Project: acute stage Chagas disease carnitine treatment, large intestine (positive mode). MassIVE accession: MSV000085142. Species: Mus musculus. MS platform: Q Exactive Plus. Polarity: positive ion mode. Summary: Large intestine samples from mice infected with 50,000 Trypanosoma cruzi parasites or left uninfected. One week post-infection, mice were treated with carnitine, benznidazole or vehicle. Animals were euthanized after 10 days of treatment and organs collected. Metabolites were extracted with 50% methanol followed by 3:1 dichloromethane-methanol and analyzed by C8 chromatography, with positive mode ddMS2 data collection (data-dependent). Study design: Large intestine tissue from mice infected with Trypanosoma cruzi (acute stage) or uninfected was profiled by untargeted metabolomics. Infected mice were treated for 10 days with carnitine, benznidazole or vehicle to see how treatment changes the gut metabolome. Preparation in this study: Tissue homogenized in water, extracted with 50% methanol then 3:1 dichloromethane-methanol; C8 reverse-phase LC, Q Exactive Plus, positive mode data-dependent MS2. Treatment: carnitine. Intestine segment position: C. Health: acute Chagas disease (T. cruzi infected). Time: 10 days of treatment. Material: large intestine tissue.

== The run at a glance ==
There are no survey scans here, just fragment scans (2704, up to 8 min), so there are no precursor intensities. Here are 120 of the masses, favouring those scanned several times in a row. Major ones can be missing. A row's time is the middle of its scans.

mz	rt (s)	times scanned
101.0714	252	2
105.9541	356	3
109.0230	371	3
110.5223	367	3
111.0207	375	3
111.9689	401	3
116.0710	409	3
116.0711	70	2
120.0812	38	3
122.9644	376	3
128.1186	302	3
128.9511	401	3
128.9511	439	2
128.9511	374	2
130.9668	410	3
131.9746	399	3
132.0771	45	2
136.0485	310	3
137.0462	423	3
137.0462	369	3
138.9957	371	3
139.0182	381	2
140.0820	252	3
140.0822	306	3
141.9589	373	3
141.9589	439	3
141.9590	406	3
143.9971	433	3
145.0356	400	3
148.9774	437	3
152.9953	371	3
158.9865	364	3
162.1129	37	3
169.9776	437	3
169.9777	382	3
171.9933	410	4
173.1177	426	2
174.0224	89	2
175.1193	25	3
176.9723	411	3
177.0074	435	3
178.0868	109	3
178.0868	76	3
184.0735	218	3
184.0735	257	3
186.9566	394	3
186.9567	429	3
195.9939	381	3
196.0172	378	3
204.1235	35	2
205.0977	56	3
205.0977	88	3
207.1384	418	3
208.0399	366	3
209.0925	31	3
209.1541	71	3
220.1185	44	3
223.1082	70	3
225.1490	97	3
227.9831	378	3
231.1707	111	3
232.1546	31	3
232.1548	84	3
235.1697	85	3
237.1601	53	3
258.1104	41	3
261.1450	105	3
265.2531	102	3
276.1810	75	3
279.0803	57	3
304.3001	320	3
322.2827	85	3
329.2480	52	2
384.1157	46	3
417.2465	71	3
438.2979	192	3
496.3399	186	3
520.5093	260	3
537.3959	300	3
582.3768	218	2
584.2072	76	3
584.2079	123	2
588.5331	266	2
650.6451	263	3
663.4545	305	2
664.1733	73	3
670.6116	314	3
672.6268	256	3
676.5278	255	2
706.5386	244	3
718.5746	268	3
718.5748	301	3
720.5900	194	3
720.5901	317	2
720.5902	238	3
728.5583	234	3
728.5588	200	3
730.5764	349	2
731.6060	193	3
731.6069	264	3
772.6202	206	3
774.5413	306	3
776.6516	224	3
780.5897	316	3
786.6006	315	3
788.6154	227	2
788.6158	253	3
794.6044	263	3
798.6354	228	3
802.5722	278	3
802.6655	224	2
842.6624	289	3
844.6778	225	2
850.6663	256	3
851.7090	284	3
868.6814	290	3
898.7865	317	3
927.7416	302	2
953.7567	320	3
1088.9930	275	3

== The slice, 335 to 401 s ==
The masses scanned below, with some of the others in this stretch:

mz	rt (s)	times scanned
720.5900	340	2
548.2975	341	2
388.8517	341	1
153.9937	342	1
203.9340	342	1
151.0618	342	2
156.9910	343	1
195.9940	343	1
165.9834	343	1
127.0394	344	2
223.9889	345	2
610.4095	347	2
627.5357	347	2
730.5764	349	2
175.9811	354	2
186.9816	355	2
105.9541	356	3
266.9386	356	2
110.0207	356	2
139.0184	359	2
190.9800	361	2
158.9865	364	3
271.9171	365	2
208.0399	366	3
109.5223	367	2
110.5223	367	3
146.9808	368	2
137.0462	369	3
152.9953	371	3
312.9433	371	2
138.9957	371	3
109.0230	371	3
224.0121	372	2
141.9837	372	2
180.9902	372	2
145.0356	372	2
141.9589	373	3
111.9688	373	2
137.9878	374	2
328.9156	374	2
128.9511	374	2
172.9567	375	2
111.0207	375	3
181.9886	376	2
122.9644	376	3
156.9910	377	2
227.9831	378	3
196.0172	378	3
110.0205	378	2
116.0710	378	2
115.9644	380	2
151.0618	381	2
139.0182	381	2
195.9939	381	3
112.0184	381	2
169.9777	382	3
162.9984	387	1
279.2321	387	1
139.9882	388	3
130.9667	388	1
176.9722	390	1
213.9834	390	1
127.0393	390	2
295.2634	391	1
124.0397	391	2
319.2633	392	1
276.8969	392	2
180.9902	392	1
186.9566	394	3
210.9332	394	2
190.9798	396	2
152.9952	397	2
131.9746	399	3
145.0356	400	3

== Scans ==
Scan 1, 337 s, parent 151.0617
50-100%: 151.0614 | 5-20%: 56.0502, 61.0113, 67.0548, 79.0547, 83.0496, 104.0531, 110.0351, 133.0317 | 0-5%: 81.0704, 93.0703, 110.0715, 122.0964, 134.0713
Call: The ion is C6H7N4O+.

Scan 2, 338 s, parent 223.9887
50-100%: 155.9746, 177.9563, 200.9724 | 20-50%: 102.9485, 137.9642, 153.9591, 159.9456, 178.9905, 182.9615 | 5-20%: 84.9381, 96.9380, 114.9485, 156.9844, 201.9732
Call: Likely inorganic or metal-containing ion. (p = 0.80)

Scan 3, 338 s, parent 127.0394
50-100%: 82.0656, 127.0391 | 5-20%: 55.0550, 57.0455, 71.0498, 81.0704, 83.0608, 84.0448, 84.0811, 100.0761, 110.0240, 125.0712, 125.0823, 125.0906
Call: Tentative composition C6H7O3+. A better scan would help confirm this. Some main peaks are unassigned, so the spectrum may be mixed.

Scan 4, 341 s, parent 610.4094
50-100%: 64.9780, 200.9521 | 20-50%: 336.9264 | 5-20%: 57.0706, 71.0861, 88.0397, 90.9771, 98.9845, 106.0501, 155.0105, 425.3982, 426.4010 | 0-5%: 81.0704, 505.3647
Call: Likely the lipid LPS 24:0 (C30H60NO9P, [M+H]+). (p = 0.74).
Fragment ions:
  505.3647 C27H54O6P+ (C3H7NO3 lost)
  425.3982 C27H53O3+ (C3H8NO6P lost)
  155.0105 C3H8O5P+
  106.0501 C3H8NO3+
  98.9845 H4O4P+
  88.0397 C3H6NO2+
  81.0704 C6H9+
  71.0861 C5H11+
  57.0706 C4H9+

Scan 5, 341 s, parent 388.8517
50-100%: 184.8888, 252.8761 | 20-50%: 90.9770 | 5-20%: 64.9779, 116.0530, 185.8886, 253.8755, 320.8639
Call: Likely inorganic or metal-containing ion. (p = 0.80)

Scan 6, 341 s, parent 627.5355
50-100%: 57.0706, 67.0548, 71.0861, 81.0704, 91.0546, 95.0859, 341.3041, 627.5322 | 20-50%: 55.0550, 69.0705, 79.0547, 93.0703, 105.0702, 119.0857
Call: Low-mass fragments fit 119.0857 C9H11+, 105.0702 C8H9+, 95.0859 C7H11+, 93.0703 C7H9+, 91.0546 C7H7+, 81.0704 C6H9+, 79.0547 C6H7+, 71.0861 C5H11+, 69.0705 C5H9+, 67.0548 C5H7+, 57.0706 C4H9+, 55.0550 C4H7+. Possible markers: 91.0546 (benzyl or tropylium).

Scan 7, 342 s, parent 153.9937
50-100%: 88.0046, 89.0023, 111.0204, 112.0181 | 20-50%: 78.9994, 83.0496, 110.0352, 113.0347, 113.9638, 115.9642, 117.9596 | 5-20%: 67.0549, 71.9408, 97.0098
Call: Unknown.

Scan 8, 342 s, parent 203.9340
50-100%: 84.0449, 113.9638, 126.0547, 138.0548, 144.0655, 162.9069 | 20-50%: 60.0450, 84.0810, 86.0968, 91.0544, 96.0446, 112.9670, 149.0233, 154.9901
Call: Unknown.

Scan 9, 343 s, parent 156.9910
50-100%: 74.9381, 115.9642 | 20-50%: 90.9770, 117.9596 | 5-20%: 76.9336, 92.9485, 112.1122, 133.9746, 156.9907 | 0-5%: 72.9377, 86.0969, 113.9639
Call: Likely inorganic or metal-containing ion. (p = 0.80)

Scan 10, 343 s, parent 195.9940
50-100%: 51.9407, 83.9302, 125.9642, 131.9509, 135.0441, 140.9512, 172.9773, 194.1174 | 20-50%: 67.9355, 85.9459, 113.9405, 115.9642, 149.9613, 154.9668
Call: Likely inorganic or metal-containing ion. (p = 0.80)

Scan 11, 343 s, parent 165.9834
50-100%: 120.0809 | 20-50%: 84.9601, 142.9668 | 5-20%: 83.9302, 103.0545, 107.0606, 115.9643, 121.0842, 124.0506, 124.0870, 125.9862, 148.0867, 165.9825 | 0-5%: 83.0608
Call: Unknown.

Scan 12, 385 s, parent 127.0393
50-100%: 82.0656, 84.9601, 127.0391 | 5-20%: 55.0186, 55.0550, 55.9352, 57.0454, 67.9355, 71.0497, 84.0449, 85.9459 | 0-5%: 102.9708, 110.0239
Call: The ion is C6H7O3+. This ion alone may not settle the call. Some main peaks are unassigned, so the spectrum may be mixed.

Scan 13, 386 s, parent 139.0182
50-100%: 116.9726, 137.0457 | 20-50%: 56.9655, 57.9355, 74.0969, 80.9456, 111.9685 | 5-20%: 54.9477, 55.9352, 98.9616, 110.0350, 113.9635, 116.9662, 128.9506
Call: Likely inorganic or metal-containing ion. A better scan would help confirm this. (p = 0.78)

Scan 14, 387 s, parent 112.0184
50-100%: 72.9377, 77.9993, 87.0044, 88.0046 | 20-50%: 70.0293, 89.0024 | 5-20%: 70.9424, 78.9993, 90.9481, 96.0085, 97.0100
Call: Unknown.

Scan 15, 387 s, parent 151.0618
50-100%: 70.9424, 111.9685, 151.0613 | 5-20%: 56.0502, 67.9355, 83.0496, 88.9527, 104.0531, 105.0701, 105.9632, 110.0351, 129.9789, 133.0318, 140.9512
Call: C6H7N4O+; most likely C6H6N4O as [M+H]+. No structure assigned. Some main peaks are unassigned, so the spectrum may be mixed.

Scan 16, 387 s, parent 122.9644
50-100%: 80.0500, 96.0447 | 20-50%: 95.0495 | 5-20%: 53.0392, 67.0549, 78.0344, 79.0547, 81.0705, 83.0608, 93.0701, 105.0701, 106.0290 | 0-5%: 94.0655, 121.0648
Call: Unknown.

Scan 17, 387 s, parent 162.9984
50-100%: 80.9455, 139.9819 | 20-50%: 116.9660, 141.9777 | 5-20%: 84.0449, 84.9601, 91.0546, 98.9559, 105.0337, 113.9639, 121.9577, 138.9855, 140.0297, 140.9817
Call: Likely inorganic or metal-containing ion. (p = 0.80)

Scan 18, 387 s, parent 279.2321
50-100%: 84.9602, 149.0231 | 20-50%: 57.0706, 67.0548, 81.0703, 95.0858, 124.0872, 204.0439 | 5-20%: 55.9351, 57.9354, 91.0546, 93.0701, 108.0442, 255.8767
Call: The ion is C18H31O2+. A better scan would help confirm this. Some main peaks are unassigned, so the spectrum may be mixed.

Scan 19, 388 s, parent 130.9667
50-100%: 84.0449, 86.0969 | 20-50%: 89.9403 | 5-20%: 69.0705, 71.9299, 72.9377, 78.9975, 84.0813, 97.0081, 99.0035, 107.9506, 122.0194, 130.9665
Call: Probably not a sample metabolite as such: iron adduct ion, FeC2H5NO2+. A better scan would help confirm this. (p = 0.95)

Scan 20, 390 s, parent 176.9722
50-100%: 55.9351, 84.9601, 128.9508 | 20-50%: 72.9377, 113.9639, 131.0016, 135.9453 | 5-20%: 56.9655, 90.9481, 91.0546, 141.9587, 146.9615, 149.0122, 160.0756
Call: Likely inorganic or metal-containing ion. (p = 0.80)

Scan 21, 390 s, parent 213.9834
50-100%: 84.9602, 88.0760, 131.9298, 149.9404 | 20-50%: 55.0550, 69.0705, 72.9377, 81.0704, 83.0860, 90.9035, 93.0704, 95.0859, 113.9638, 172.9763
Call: Likely inorganic or metal-containing ion. A better scan would help confirm this. (p = 0.78)

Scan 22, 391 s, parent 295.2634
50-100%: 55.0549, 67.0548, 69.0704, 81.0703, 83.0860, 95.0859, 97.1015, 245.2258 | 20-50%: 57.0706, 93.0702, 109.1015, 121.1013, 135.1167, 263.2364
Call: A weak lead: FA 18:1;O methyl ester, C19H36O3, [M+H-H2O]+. (p = 0.65).
Fragment ions:
  135.1167 C10H15+ (C9H20O2 lost)
  121.1013 C9H13+ (C10H22O2 lost)
  109.1015 C8H13+ (C11H22O2 lost)
  97.1015 C7H13+ (C12H22O2 lost)
  95.0859 C7H11+
  93.0702 C7H9+
  83.0860 C6H11+
  81.0703 C6H9+
  69.0704 C5H9+
  67.0548 C5H7+
  57.0706 C4H9+
  55.0549 C4H7+

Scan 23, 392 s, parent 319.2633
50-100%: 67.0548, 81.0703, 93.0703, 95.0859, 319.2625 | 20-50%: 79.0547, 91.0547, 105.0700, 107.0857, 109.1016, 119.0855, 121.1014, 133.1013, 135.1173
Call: A weak lead: FA 20:3;O methyl ester, C21H36O3, [M+H-H2O]+. (p = 0.74).
Fragment ions:
  319.2625 C21H35O2+ precursor
  135.1173 C10H15+ (C11H20O2 lost)
  133.1013 C10H13+ (C11H22O2 lost)
  121.1014 C9H13+ (C12H22O2 lost)
  119.0855 C9H11+
  109.1016 C8H13+
  107.0857 C8H11+
  105.0700 C8H9+
  95.0859 C7H11+
  93.0703 C7H9+
  91.0547 C7H7+
  81.0703 C6H9+
  79.0547 C6H7+
  67.0548 C5H7+

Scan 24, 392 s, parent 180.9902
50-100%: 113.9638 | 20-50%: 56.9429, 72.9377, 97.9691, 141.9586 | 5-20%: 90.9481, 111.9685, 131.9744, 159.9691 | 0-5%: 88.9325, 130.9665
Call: Likely inorganic or metal-containing ion. (p = 0.80)

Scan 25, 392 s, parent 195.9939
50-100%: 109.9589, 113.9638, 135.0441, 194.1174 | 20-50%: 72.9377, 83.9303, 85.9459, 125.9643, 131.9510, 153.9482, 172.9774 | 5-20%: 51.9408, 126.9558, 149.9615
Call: Likely inorganic or metal-containing ion. (p = 0.80)

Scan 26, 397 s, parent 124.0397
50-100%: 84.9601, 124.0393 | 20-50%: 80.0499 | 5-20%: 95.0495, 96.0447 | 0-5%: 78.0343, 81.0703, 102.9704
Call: The ion is C6H6NO2+.

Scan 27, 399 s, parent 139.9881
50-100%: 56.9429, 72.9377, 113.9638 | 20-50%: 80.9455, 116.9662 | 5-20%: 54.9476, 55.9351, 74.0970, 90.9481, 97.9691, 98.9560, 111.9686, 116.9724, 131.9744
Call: Likely inorganic or metal-containing ion. (p = 0.80)

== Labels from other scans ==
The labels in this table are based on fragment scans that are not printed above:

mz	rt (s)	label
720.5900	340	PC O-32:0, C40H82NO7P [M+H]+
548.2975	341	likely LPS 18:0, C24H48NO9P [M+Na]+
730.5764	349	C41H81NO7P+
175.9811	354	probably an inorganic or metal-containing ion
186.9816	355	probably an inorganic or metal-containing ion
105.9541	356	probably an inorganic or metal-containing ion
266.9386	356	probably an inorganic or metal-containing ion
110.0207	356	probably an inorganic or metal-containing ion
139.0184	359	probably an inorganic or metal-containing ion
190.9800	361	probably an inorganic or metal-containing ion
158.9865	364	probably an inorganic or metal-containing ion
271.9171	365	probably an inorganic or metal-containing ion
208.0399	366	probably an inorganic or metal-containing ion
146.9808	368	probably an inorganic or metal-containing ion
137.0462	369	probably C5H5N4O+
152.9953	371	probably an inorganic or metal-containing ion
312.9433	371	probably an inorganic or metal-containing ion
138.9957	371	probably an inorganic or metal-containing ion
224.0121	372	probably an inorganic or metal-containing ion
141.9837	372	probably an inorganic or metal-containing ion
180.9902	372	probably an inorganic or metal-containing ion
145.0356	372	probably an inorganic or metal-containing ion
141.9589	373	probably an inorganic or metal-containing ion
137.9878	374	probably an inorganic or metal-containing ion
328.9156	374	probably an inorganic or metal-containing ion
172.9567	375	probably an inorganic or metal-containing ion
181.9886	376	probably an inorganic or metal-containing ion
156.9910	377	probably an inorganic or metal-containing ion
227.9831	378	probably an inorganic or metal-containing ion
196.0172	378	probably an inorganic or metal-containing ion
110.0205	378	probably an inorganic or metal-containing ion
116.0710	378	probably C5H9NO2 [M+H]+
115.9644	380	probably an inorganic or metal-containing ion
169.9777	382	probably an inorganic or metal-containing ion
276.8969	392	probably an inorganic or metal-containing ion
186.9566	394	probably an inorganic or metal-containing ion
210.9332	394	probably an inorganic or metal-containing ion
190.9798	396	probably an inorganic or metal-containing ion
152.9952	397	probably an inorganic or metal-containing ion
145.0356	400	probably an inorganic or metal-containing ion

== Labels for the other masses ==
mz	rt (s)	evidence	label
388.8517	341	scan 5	probably an inorganic or metal-containing ion
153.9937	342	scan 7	no label
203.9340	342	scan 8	no label
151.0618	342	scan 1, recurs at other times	probably C6H7N4O+ (perhaps background, or a peak's tail)
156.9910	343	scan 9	probably an inorganic or metal-containing ion
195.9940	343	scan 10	probably an inorganic or metal-containing ion
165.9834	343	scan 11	no label
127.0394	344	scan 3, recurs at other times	tentatively C6H7O3+ (the spectrum may be mixed) (perhaps background, or a peak's tail)
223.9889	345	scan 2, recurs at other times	probably an inorganic or metal-containing ion (perhaps background, or a peak's tail)
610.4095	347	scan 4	likely LPS 24:0, C30H60NO9P [M+H]+
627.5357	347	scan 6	no label
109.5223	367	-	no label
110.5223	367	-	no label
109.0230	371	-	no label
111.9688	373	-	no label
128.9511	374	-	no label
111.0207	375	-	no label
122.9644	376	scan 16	no label
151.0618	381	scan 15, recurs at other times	probably C6H6N4O [M+H]+ (the spectrum may be mixed) (perhaps background, or a peak's tail)
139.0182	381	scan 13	probably an inorganic or metal-containing ion
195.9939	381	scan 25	probably an inorganic or metal-containing ion
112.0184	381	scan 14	no label
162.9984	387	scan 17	probably an inorganic or metal-containing ion
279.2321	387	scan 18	probably C18H31O2+ (the spectrum may be mixed)
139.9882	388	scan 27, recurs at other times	probably an inorganic or metal-containing ion (perhaps background, or a peak's tail)
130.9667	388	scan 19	probably an iron adduct ion
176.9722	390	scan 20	probably an inorganic or metal-containing ion
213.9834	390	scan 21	probably an inorganic or metal-containing ion
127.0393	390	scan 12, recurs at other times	probably C6H7O3+ (the spectrum may be mixed) (perhaps background, or a peak's tail)
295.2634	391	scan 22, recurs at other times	tentatively FA 18:1;O methyl ester, C19H36O3 [M+H-H2O]+ (perhaps background, or a peak's tail)
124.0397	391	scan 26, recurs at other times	probably C6H6NO2+ (perhaps background, or a peak's tail)
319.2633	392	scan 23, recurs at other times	tentatively FA 20:3;O methyl ester, C21H36O3 [M+H-H2O]+ (perhaps background, or a peak's tail)
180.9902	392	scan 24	probably an inorganic or metal-containing ion
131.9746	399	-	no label